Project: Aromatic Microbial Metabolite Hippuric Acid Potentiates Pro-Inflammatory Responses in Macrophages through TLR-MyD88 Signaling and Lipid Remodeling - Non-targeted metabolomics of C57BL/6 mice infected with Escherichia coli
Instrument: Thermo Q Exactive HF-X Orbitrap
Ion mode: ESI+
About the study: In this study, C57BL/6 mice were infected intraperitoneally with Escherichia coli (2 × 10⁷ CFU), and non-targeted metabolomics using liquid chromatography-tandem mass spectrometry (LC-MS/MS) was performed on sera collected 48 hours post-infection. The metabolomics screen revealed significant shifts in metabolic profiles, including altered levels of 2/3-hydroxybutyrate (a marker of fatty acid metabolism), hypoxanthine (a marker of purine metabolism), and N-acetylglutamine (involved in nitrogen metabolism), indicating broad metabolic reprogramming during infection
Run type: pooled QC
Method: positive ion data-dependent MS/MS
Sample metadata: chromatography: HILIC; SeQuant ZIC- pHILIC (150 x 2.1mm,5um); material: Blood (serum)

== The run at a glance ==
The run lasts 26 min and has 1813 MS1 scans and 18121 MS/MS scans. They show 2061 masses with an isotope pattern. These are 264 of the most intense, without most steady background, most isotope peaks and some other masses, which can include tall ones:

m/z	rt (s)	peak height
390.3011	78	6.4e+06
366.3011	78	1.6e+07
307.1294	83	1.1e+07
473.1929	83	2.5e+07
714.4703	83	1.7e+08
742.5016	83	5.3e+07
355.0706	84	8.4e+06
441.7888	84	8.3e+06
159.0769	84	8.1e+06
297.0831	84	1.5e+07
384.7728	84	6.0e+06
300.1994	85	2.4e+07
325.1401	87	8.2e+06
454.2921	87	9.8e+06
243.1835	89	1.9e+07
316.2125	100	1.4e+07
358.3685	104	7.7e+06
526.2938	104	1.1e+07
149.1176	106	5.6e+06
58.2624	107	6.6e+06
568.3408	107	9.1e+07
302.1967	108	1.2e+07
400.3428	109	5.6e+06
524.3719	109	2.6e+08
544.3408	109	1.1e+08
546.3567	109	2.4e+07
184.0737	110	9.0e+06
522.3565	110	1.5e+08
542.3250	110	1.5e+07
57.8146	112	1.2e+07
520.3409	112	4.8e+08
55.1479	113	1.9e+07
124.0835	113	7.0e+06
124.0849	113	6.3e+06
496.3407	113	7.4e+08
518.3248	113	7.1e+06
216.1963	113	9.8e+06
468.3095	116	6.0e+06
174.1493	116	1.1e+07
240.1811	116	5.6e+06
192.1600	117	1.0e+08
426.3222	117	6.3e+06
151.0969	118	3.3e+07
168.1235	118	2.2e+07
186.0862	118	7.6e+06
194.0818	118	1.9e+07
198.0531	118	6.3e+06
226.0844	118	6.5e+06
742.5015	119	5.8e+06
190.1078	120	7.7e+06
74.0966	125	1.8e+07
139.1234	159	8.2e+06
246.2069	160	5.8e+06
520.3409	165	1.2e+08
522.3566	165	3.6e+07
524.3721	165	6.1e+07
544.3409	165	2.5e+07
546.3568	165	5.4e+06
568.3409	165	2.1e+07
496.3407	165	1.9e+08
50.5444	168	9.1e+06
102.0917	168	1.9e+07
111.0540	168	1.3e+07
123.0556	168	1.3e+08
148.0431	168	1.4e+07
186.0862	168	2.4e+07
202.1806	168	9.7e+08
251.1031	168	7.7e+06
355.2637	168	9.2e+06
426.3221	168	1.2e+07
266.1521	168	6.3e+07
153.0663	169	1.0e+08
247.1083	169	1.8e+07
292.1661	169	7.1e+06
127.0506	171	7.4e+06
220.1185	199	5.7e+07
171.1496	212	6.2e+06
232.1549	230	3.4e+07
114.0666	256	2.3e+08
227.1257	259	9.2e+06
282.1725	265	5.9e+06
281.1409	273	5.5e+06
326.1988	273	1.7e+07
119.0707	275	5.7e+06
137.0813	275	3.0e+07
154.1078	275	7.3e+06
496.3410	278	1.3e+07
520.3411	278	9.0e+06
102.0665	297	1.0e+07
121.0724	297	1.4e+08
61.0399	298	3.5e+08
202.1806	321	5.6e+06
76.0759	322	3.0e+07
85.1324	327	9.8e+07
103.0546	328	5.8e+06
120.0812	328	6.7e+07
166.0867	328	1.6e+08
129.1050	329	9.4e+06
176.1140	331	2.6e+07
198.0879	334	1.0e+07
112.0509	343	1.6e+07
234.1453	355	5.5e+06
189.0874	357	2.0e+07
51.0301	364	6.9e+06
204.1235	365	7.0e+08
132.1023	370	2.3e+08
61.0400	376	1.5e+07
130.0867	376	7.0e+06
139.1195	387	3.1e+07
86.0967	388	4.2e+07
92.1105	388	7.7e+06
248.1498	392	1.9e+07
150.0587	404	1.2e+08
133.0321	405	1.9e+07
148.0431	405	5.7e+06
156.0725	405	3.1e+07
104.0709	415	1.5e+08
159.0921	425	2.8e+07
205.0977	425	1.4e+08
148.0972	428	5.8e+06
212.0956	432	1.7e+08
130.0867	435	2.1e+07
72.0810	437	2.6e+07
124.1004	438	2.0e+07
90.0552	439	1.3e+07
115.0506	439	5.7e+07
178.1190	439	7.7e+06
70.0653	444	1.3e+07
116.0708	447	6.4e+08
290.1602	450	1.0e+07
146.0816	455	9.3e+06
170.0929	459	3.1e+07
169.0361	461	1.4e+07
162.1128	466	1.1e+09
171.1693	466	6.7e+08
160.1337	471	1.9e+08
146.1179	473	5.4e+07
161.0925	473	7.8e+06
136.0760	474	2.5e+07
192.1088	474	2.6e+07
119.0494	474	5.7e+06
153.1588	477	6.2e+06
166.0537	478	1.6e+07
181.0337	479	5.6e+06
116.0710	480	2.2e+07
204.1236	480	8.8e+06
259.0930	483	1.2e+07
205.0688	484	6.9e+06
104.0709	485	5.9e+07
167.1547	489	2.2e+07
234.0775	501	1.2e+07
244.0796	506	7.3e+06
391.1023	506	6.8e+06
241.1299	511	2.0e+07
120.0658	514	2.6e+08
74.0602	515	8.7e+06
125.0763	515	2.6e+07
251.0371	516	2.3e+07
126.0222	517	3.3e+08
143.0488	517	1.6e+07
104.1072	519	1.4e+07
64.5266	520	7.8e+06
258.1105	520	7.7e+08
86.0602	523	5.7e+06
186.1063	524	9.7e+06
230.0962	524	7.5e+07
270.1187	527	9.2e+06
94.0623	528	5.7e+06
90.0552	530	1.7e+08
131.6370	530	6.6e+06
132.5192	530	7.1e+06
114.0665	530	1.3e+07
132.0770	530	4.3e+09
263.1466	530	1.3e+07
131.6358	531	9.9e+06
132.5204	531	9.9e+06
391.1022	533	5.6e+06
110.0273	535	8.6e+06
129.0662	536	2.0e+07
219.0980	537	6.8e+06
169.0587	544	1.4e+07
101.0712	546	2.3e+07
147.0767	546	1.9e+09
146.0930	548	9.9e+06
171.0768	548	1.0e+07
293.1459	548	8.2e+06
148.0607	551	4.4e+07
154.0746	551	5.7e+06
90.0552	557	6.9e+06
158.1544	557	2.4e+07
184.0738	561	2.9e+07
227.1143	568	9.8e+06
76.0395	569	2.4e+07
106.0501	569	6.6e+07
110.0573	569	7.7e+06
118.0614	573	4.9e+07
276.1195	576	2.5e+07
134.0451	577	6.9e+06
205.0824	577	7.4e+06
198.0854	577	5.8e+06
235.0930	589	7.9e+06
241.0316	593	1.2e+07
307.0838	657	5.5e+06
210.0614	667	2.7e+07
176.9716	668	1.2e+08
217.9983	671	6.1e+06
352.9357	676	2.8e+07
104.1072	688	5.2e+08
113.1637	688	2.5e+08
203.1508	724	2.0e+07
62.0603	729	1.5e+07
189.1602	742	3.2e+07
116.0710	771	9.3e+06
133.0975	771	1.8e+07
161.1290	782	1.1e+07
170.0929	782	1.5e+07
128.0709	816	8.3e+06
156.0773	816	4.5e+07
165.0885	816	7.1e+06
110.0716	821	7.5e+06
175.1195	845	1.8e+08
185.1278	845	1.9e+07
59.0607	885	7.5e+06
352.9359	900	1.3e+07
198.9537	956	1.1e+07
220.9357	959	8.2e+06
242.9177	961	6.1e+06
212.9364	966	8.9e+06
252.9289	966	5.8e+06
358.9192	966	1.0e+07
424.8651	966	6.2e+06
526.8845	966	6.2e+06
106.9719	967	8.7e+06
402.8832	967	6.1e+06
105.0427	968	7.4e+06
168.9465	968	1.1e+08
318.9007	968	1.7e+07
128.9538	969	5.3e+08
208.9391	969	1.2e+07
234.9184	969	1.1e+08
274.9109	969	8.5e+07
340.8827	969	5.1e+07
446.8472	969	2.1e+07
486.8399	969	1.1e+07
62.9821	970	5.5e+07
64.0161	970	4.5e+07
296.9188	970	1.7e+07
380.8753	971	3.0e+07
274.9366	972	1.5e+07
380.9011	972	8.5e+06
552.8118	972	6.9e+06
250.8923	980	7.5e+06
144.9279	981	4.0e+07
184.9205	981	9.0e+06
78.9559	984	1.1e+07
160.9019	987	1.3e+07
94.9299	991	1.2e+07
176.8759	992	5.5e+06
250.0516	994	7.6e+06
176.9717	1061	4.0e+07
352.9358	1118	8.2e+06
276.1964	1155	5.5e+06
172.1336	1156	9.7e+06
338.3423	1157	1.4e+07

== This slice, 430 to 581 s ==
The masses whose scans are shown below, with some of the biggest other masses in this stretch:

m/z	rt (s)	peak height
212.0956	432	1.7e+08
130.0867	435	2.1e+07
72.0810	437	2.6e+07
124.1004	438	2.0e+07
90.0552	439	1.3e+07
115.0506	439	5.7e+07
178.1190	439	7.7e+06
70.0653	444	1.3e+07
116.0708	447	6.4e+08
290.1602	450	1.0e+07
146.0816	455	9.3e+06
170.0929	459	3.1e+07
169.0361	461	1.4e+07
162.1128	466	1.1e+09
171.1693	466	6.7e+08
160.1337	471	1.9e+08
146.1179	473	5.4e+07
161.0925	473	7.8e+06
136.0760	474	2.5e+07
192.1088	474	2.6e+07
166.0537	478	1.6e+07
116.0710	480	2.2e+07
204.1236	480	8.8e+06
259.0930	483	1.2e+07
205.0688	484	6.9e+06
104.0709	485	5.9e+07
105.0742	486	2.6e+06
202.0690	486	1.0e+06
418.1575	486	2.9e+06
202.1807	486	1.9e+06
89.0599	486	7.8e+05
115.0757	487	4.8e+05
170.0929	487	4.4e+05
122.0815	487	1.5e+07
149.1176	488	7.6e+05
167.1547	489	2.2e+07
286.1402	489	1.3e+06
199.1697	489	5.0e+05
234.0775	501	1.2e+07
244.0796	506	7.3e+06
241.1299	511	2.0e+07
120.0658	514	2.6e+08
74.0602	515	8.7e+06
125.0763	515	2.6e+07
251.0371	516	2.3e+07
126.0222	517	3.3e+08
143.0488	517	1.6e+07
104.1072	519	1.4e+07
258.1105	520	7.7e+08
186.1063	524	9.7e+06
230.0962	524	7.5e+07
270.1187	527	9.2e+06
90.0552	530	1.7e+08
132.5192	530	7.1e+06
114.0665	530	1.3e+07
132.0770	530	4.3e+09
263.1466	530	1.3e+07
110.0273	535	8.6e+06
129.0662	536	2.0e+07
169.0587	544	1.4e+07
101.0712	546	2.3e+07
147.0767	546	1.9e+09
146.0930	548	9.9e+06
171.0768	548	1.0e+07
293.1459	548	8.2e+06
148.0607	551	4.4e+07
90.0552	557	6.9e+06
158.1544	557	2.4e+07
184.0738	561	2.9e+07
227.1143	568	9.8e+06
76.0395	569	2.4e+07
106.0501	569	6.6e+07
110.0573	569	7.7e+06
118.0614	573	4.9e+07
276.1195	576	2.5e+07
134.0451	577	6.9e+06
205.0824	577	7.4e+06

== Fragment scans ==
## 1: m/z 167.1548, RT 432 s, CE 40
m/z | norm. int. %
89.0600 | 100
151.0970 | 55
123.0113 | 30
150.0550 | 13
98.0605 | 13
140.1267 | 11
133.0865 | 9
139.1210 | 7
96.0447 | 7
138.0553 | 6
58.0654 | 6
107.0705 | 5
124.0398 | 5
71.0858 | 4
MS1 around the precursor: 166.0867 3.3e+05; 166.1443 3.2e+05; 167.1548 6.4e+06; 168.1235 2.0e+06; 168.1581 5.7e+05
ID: The ion is C10H19N2+. This scan alone may not settle the call. Some main peaks are unassigned, so the spectrum may be mixed.

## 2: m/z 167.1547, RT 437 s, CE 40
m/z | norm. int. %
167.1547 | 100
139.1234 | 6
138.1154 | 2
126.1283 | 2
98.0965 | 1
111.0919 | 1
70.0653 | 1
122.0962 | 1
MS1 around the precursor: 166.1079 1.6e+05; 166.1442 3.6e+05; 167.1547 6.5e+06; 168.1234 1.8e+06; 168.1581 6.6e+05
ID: The ion is C10H19N2+.
Annotated peaks: 70.0653 = C4H8N+ loss of C6H11N; 98.0965 = C6H12N+ loss of C4H7N; 111.0919 = C6H11N2+ loss of C4H8; 122.0962 = C8H12N+ loss of C2H7N; 126.1283 = C8H16N+ loss of C2H3N; 139.1234 = C8H15N2+ loss of C2H4; 167.1547 = C10H19N2+ (precursor)

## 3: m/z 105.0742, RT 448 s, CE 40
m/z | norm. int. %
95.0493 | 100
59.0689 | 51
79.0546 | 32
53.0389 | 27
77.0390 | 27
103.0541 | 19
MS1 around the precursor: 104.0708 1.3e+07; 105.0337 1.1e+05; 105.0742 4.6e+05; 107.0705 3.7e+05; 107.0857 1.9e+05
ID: Neutral losses: CH2O2 to 59.0689. Formula: undetermined. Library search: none.

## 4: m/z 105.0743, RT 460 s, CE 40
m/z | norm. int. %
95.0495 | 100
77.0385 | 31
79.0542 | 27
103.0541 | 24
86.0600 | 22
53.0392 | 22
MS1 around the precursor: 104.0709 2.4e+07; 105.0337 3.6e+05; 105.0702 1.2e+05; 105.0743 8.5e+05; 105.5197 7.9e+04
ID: Formula: undetermined. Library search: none.

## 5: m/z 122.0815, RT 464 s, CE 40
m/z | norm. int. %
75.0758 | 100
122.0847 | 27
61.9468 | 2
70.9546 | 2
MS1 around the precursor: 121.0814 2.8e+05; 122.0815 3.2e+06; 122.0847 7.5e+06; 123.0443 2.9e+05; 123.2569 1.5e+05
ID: Ion formula probably C4H12NO3+. Some main peaks are unassigned, so the spectrum may be mixed. The spectrum may be mixed.

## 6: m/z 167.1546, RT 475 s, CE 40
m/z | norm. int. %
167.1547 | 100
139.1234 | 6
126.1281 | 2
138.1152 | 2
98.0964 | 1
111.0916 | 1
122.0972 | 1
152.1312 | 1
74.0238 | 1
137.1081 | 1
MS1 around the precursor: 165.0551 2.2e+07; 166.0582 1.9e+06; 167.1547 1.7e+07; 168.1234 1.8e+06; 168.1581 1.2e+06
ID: The ion is C10H19N2+.
Annotated peaks: 98.0964 = C6H12N+ loss of C4H7N; 111.0916 = C6H11N2+ loss of C4H8; 122.0972 = C8H12N+ loss of C2H7N; 126.1281 = C8H16N+ loss of C2H3N; 137.1081 = C8H13N2+ loss of C2H6; 139.1234 = C8H15N2+ loss of C2H4; 167.1547 = C10H19N2+ (precursor)

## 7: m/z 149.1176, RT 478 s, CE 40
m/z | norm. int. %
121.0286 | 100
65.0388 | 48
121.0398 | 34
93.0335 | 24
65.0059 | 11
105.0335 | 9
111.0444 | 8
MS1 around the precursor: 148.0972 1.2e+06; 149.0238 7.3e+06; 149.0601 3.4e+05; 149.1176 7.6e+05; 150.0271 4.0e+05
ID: Ion formula probably C7H17O3+. The spectrum may be mixed.

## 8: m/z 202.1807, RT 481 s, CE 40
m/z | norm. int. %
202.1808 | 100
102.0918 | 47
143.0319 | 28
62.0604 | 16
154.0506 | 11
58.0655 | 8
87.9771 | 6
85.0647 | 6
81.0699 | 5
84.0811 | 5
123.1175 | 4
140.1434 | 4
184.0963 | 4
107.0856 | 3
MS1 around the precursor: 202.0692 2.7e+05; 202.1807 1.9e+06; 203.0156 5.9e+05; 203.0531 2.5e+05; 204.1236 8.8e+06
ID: [M+H]+ of C11H23NO2, probably 4-Hydroxy-1-(2-hydroxyethyl)-2,2,6,6-tetramethylpiperidine, CC1(C)CC(O)CC(C)(C)N1CCO.
Annotated peaks: 58.0655 = C3H8N+ loss of C8H16O2; 62.0604 = C2H8NO+ loss of C9H16O; 81.0699 = C6H9+; 84.0811 = C5H10N+ tetrahydropyridinium (piperidine type); 85.0647 = C5H9O+ loss of C6H15NO; 102.0918 = C5H12NO+ loss of C6H12O; 107.0856 = C8H11+; 123.1175 = C9H15+; 140.1434 = C9H18N+ loss of C2H6O2; 202.1808 = C11H24NO2+ (precursor)
Ranked candidates for C11H23NO2 [M+H]+: 4-Hydroxy-1-(2-hydroxyethyl)-2,2,6,6-tetramethylpiperidine, CC1(C)CC(O)CC(C)(C)N1CCO 77%; other 23%

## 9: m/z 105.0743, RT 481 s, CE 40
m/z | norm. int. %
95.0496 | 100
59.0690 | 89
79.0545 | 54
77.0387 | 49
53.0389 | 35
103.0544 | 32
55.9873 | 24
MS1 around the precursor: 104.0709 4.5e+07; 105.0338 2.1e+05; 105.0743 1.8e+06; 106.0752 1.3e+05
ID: Neutral losses: CH2O2 to 59.0690. Formula: undetermined. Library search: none.

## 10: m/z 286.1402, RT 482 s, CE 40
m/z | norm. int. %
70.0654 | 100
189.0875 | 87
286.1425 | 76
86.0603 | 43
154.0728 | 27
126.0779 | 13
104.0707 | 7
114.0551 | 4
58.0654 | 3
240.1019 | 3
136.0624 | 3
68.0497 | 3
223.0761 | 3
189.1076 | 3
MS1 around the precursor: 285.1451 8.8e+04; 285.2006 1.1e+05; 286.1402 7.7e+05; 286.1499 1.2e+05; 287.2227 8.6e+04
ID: Candidate ion formulas, none certain: C12H20N3O5+ 0.83. Top candidate: [M+H]+ of C12H19N3O5. Assuming C12H20N3O5+: assigned ions: 189.0875 C7H13N2O4+, 114.0551 C5H8NO2+, 104.0707 C4H10NO2+, 86.0603 C4H8NO+, 70.0654 C4H8N+. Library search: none.

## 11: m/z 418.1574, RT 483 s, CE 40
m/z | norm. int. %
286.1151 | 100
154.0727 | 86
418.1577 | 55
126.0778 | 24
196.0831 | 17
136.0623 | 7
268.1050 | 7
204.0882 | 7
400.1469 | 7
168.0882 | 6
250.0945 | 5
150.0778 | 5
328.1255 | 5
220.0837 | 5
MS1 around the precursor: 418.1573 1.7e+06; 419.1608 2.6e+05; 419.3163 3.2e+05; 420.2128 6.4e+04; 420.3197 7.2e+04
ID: C15H24N5O9+; most likely C15H23N5O9 as [M+H]+. No structure assigned.
Annotated peaks: 136.0623 = C5H6N5+; 150.0778 = C6H8N5+; 154.0727 = C5H8N5O+; 168.0882 = C6H10N5O+; 196.0831 = C7H10N5O2+; 204.0882 = C9H10N5O+; 220.0837 = C9H10N5O2+ loss of C6H14O7; 250.0945 = C10H12N5O3+ loss of C5H12O6; 268.1050 = C10H14N5O4+ loss of C5H10O5; 286.1151 = C10H16N5O5+ loss of C5H8O4; 328.1255 = C12H18N5O6+ loss of C3H6O3; 400.1469 = C15H22N5O8+ loss of H2O; 418.1577 = C15H24N5O9+ (precursor)

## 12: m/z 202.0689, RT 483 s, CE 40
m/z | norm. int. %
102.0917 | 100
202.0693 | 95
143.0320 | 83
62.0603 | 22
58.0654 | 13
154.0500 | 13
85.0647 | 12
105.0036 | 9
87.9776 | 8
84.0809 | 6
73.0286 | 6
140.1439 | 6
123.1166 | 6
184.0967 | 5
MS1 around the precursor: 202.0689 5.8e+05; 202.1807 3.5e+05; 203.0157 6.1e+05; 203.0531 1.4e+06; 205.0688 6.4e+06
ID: Formula C6H13NO5, ion [M+Na]+. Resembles 2-amino-3,4,5,6-tetrahydroxyhexanal (NC(C=O)C(O)C(O)C(O)CO) but not peak for peak; possibly an isomer.
Annotated peaks: 58.0654 = C3H8N+ loss of C3H5NaO5; 62.0603 = C2H8NO+ loss of C4H5NaO4; 84.0809 = C5H10N+ loss of CH3NaO5; 85.0647 = C5H9O+ loss of CH4NNaO4; 143.0320 = C4H8NaO4+ loss of C2H5NO; 202.0693 = C6H13NNaO5+ (precursor)

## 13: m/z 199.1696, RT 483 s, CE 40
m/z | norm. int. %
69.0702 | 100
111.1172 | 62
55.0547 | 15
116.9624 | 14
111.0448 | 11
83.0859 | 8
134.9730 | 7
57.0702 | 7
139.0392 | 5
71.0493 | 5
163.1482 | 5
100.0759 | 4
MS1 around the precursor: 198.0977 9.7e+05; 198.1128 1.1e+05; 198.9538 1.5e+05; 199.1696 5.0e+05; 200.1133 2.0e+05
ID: The ion is C12H23O2+.
Annotated peaks: 55.0547 = C4H7+ loss of C8H16O2; 57.0702 = C4H9+ loss of C8H14O2; 69.0702 = C5H9+ loss of C7H14O2; 71.0493 = C4H7O+ loss of C8H16O; 83.0859 = C6H11+ loss of C6H12O2; 111.1172 = C8H15+ loss of C4H8O2; 163.1482 = C12H19+ loss of 2 H2O

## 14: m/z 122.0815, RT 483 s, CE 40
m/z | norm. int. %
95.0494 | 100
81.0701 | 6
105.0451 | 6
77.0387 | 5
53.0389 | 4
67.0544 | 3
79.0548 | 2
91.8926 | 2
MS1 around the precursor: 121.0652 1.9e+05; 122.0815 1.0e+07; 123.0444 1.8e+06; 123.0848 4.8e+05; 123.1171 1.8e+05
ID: Ion formula probably C4H12NO3+. Some main peaks are unassigned, so the spectrum may be mixed.

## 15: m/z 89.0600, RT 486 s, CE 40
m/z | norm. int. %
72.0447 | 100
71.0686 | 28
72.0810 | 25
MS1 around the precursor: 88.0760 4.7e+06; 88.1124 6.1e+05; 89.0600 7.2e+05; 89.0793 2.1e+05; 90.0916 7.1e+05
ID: The ion is C4H9O2+. Possibly formed in the source.

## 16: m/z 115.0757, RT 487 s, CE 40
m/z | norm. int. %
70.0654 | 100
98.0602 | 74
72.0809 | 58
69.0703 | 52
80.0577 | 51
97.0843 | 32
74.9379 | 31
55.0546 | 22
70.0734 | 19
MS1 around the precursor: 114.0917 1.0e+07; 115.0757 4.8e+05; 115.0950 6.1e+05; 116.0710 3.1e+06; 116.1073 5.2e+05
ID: Neutral losses: CH2O2 to 69.0703. Low-mass fragments fit 70.0654 C4H8N+, 69.0703 C5H9+, 55.0546 C4H7+. Formula: undetermined. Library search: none. The spectrum may be mixed.

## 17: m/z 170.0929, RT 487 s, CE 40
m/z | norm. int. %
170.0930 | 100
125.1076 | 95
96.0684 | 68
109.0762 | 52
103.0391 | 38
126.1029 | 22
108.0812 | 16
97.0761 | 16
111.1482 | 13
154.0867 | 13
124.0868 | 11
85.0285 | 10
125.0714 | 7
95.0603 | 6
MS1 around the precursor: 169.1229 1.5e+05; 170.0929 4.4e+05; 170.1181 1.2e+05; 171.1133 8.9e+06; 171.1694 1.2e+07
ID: [M+H]+ of C7H11N3O2; best candidate, uncertain: 3-methylhistidine, Cn1cncc1CC(N)C(=O)O. Class: Carboxylic acids and derivatives.
Annotated peaks: 85.0285 = C4H5O2+ loss of C3H7N3; 95.0603 = C5H7N2+ loss of C2H5NO2; 97.0761 = C5H9N2+ loss of C2H3NO2; 109.0762 = C6H9N2+ loss of CH3NO2; 124.0868 = C6H10N3+ loss of CH2O2; 125.0714 = C6H9N2O+ loss of CH3NO; 126.1029 = C6H12N3+ loss of CO2; 170.0930 = C7H12N3O2+ (precursor)
Ranked candidates for C7H11N3O2 [M+H]+: 3-methylhistidine, Cn1cncc1CC(N)C(=O)O 51%; other 49%

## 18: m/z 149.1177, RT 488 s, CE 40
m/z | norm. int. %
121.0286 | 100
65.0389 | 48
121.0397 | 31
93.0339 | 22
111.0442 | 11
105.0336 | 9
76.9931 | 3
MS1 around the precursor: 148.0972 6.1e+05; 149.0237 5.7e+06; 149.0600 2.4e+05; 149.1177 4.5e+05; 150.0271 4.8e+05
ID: Ion formula probably C7H17O3+. The spectrum may be mixed.

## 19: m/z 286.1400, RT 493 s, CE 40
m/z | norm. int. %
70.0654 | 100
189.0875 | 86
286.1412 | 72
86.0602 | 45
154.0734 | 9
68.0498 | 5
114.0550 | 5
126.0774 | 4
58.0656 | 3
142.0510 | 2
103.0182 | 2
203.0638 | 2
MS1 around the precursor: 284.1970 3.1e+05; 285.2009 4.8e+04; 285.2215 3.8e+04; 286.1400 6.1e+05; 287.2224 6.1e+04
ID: [M+H]+ of C12H19N3O5; probably O=C(O)CNC(=O)C1CC(O)CN1C(=O)C1CCCN1 or a near isomer. Class: Carboxylic acids and derivatives.
Annotated peaks: 68.0498 = C4H6N+; 70.0654 = C4H8N+; 86.0602 = C4H8NO+; 114.0550 = C5H8NO2+ loss of C7H12N2O3; 189.0875 = C7H13N2O4+ loss of C5H7NO; 286.1412 = C12H20N3O5+ (precursor)

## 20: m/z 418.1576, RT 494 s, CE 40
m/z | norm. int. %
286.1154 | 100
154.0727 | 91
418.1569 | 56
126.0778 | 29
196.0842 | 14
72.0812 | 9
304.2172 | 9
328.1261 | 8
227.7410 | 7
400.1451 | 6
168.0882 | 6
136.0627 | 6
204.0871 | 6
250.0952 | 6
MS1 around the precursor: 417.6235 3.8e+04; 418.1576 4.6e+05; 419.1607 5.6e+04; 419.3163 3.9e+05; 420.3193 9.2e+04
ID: C15H24N5O9+; most likely C15H23N5O9 as [M+H]+. No structure assigned.
Annotated peaks: 72.0812 = C4H10N+; 136.0627 = C5H6N5+; 154.0727 = C5H8N5O+; 168.0882 = C6H10N5O+; 196.0842 = C7H10N5O2+; 204.0871 = C8H14NO5+; 286.1154 = C10H16N5O5+ loss of C5H8O4; 328.1261 = C12H18N5O6+ loss of C3H6O3; 418.1569 = C15H24N5O9+ (precursor)

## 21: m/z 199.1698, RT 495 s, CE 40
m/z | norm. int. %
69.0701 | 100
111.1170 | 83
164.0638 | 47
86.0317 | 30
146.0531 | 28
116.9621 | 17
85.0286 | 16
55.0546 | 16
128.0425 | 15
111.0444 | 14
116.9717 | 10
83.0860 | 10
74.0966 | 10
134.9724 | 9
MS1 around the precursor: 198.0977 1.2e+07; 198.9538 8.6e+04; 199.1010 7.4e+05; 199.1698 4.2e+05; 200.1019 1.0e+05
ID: The ion is C12H23O2+.
Annotated peaks: 55.0546 = C4H7+ loss of C8H16O2; 69.0701 = C5H9+ loss of C7H14O2; 83.0860 = C6H11+ loss of C6H12O2; 85.0286 = C4H5O2+ loss of C8H18; 111.1170 = C8H15+ loss of C4H8O2

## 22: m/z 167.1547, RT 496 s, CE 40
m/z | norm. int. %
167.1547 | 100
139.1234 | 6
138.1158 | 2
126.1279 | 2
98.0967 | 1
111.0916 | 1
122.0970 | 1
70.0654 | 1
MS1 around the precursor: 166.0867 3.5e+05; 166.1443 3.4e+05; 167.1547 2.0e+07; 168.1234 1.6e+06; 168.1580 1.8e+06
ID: The ion is C10H19N2+.
Annotated peaks: 70.0654 = C4H8N+ loss of C6H11N; 98.0967 = C6H12N+ loss of C4H7N; 111.0916 = C6H11N2+ loss of C4H8; 122.0970 = C8H12N+ loss of C2H7N; 126.1279 = C8H16N+ loss of C2H3N; 139.1234 = C8H15N2+ loss of C2H4; 167.1547 = C10H19N2+ (precursor)

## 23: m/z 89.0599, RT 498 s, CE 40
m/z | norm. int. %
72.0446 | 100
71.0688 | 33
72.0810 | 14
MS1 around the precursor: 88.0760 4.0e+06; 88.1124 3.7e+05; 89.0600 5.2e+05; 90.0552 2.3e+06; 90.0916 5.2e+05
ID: Ion formula probably C4H9O2+. Possibly formed in the source.

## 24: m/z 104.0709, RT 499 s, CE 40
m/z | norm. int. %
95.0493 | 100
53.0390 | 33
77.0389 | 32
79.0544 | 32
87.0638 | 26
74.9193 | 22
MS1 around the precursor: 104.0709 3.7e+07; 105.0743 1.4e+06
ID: Ion formula probably C4H10NO2+. Some main peaks are unassigned, so the spectrum may be mixed.

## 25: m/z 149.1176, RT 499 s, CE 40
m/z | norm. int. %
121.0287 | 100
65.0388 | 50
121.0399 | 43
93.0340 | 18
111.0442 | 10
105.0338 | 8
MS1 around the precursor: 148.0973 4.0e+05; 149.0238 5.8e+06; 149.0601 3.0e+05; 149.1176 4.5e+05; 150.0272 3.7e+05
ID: Ion formula probably C7H17O3+. The spectrum may be mixed.

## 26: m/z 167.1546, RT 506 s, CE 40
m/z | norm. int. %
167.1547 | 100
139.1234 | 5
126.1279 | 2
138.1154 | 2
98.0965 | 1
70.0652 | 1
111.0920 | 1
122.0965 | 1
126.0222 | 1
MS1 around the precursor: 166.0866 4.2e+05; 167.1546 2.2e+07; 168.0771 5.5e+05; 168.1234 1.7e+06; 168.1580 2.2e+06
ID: The ion is C10H19N2+.
Annotated peaks: 70.0652 = C4H8N+ loss of C6H11N; 98.0965 = C6H12N+ loss of C4H7N; 111.0920 = C6H11N2+ loss of C4H8; 122.0965 = C8H12N+ loss of C2H7N; 126.1279 = C8H16N+ loss of C2H3N; 139.1234 = C8H15N2+ loss of C2H4; 167.1547 = C10H19N2+ (precursor)

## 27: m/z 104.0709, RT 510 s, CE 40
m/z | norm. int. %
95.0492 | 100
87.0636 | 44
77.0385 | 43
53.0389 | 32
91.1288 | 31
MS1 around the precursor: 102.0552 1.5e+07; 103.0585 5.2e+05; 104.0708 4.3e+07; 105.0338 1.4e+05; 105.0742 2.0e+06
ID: Ion formula probably C4H10NO2+. This scan alone may not settle the call. Some main peaks are unassigned, so the spectrum may be mixed.

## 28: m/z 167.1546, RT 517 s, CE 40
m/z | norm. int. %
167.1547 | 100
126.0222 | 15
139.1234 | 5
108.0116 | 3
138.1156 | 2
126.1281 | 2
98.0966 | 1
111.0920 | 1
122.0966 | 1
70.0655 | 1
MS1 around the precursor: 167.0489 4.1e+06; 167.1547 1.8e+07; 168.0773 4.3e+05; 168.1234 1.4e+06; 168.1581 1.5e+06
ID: Ion formula probably C10H19N2+.

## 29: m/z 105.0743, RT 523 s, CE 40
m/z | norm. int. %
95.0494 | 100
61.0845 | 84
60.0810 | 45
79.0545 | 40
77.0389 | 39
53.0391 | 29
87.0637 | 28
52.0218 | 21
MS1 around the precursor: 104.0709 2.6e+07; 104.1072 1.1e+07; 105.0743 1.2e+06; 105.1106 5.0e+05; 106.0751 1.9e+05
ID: Neutral losses: H2O to 87.0637, CO2 to 61.0845. Formula: undetermined. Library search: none.

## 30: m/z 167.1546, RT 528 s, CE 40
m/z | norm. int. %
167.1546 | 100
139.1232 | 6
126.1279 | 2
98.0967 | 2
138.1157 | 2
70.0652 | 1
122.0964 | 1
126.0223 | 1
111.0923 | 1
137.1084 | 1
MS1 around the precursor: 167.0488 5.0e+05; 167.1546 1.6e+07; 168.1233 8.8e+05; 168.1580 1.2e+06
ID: The ion is C10H19N2+.
Annotated peaks: 70.0652 = C4H8N+ loss of C6H11N; 98.0967 = C6H12N+ loss of C4H7N; 111.0923 = C6H11N2+ loss of C4H8; 122.0964 = C8H12N+ loss of C2H7N; 126.1279 = C8H16N+ loss of C2H3N; 137.1084 = C8H13N2+ loss of C2H6; 139.1232 = C8H15N2+ loss of C2H4; 167.1546 = C10H19N2+ (precursor)

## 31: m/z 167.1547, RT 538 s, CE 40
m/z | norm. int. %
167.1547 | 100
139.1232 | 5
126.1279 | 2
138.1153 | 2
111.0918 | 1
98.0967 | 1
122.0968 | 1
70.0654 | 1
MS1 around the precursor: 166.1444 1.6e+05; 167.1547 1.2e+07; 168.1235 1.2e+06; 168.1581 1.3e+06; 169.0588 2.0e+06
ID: The ion is C10H19N2+.
Annotated peaks: 70.0654 = C4H8N+ loss of C6H11N; 98.0967 = C6H12N+ loss of C4H7N; 111.0918 = C6H11N2+ loss of C4H8; 122.0968 = C8H12N+ loss of C2H7N; 126.1279 = C8H16N+ loss of C2H3N; 139.1232 = C8H15N2+ loss of C2H4; 167.1547 = C10H19N2+ (precursor)

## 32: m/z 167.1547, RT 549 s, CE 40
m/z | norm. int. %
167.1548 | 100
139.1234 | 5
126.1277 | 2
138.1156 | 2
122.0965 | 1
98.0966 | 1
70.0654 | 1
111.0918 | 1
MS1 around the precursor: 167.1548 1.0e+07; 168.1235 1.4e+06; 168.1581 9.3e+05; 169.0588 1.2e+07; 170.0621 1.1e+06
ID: The ion is C10H19N2+.
Annotated peaks: 70.0654 = C4H8N+ loss of C6H11N; 98.0966 = C6H12N+ loss of C4H7N; 111.0918 = C6H11N2+ loss of C4H8; 122.0965 = C8H12N+ loss of C2H7N; 126.1277 = C8H16N+ loss of C2H3N; 139.1234 = C8H15N2+ loss of C2H4; 167.1548 = C10H19N2+ (precursor)

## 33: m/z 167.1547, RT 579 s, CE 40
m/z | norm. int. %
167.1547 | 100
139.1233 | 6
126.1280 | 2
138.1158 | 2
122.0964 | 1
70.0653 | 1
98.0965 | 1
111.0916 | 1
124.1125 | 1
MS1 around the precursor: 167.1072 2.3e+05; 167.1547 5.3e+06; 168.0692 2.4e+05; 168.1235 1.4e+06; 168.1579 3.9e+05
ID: The ion is C10H19N2+.
Annotated peaks: 70.0653 = C4H8N+ loss of C6H11N; 98.0965 = C6H12N+ loss of C4H7N; 111.0916 = C6H11N2+ loss of C4H8; 122.0964 = C8H12N+ loss of C2H7N; 124.1125 = C8H14N+ loss of C2H5N; 126.1280 = C8H16N+ loss of C2H3N; 139.1233 = C8H15N2+ loss of C2H4; 167.1547 = C10H19N2+ (precursor)

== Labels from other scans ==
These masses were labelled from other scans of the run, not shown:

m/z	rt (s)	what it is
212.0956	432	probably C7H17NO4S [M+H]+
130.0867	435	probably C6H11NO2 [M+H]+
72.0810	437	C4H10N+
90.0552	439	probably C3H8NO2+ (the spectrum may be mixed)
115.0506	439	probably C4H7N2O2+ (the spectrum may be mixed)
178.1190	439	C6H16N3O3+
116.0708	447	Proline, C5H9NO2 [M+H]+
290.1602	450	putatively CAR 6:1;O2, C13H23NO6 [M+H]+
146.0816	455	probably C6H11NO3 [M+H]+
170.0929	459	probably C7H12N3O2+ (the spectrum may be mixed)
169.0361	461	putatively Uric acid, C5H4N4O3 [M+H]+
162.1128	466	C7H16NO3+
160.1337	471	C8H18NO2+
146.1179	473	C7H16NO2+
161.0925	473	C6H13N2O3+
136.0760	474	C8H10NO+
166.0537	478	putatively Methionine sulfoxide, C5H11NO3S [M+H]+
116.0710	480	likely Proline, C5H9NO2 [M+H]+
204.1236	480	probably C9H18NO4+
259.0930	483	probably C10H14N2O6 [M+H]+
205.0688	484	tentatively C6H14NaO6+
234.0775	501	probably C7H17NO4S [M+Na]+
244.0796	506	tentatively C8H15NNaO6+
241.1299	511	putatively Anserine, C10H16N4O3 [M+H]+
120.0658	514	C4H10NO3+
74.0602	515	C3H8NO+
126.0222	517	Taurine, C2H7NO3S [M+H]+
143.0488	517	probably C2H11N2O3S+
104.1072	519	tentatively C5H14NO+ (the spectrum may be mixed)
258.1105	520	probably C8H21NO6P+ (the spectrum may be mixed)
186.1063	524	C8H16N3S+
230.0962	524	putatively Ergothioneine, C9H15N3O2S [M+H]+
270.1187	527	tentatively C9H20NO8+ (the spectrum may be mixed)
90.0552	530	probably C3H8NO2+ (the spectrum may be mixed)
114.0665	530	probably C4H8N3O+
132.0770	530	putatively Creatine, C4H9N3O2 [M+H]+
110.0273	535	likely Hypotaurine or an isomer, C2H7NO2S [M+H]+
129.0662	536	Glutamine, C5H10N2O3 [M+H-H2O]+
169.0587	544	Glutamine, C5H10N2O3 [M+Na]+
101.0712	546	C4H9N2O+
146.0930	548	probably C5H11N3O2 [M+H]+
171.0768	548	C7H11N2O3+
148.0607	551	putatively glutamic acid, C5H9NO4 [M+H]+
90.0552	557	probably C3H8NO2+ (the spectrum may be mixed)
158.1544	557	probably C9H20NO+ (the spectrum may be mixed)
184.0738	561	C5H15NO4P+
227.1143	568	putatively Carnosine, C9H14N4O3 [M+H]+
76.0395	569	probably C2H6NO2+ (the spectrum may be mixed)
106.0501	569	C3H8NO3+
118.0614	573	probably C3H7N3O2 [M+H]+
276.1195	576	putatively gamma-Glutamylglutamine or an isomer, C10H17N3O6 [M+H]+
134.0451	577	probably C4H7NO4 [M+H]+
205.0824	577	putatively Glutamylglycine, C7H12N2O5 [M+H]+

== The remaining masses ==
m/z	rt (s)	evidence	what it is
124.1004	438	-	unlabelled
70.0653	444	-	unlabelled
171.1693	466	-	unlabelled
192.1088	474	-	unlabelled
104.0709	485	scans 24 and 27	tentatively C4H10NO2+ (the spectrum may be mixed)
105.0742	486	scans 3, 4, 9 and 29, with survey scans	probably an isotope peak of 104.0709
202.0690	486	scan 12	tentatively 2-amino-3,4,5,6-tetrahydroxyhexanal or an isomer, C6H13NO5 [M+Na]+
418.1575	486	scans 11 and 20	probably C15H23N5O9 [M+H]+
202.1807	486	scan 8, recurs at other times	likely 4-Hydroxy-1-(2-hydroxyethyl)-2,2,6,6-tetramethylpiperidine, C11H23NO2 [M+H]+, usually a lab contaminant (perhaps background, or a peak's tail)
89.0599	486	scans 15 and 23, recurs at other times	probably C4H9O2+ (perhaps background, or a peak's tail)
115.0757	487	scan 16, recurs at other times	unlabelled (perhaps background, or a peak's tail)
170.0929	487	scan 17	tentatively 3-methylhistidine, C7H11N3O2 [M+H]+
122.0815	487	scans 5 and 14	tentatively C4H12NO3+ (the spectrum may be mixed)
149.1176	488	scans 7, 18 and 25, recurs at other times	tentatively C7H17O3+ (the spectrum may be mixed) (perhaps background, or a peak's tail)
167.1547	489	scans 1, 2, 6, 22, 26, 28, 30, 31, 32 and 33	probably C10H19N2+ (the spectrum may be mixed)
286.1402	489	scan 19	likely O=C(O)CNC(=O)C1CC(O)CN1C(=O)C1CCCN1 or an isomer, C12H19N3O5 [M+H]+
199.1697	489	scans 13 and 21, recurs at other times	C12H23O2+ (perhaps background, or a peak's tail)
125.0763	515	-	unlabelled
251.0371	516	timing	probably [2M+H]+ of the molecule that gives 126.0222 (Taurine)
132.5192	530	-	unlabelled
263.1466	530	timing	probably [2M+H]+ of the molecule that gives 132.0770 (putatively Creatine)
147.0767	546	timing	probably [M+H]+ of the molecule that gives 169.0587 (Glutamine)
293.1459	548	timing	probably [2M+H]+ of the molecule that gives 169.0587 (Glutamine)
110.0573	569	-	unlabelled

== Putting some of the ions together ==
- At 517 s, 2 masses probably come from one molecule, Taurine (C2H7NO3S): 126.0222 [M+H]+ and 251.0371 [2M+H]+.
- At 530 s, 2 masses probably come from one molecule, putatively Creatine (C4H9N3O2): 132.0770 [M+H]+ and 263.1466 [2M+H]+.
- At 544 s, 3 masses probably come from one molecule, Glutamine (C5H10N2O3): 169.0587 [M+Na]+, 147.0767 [M+H]+ and 293.1459 [2M+H]+.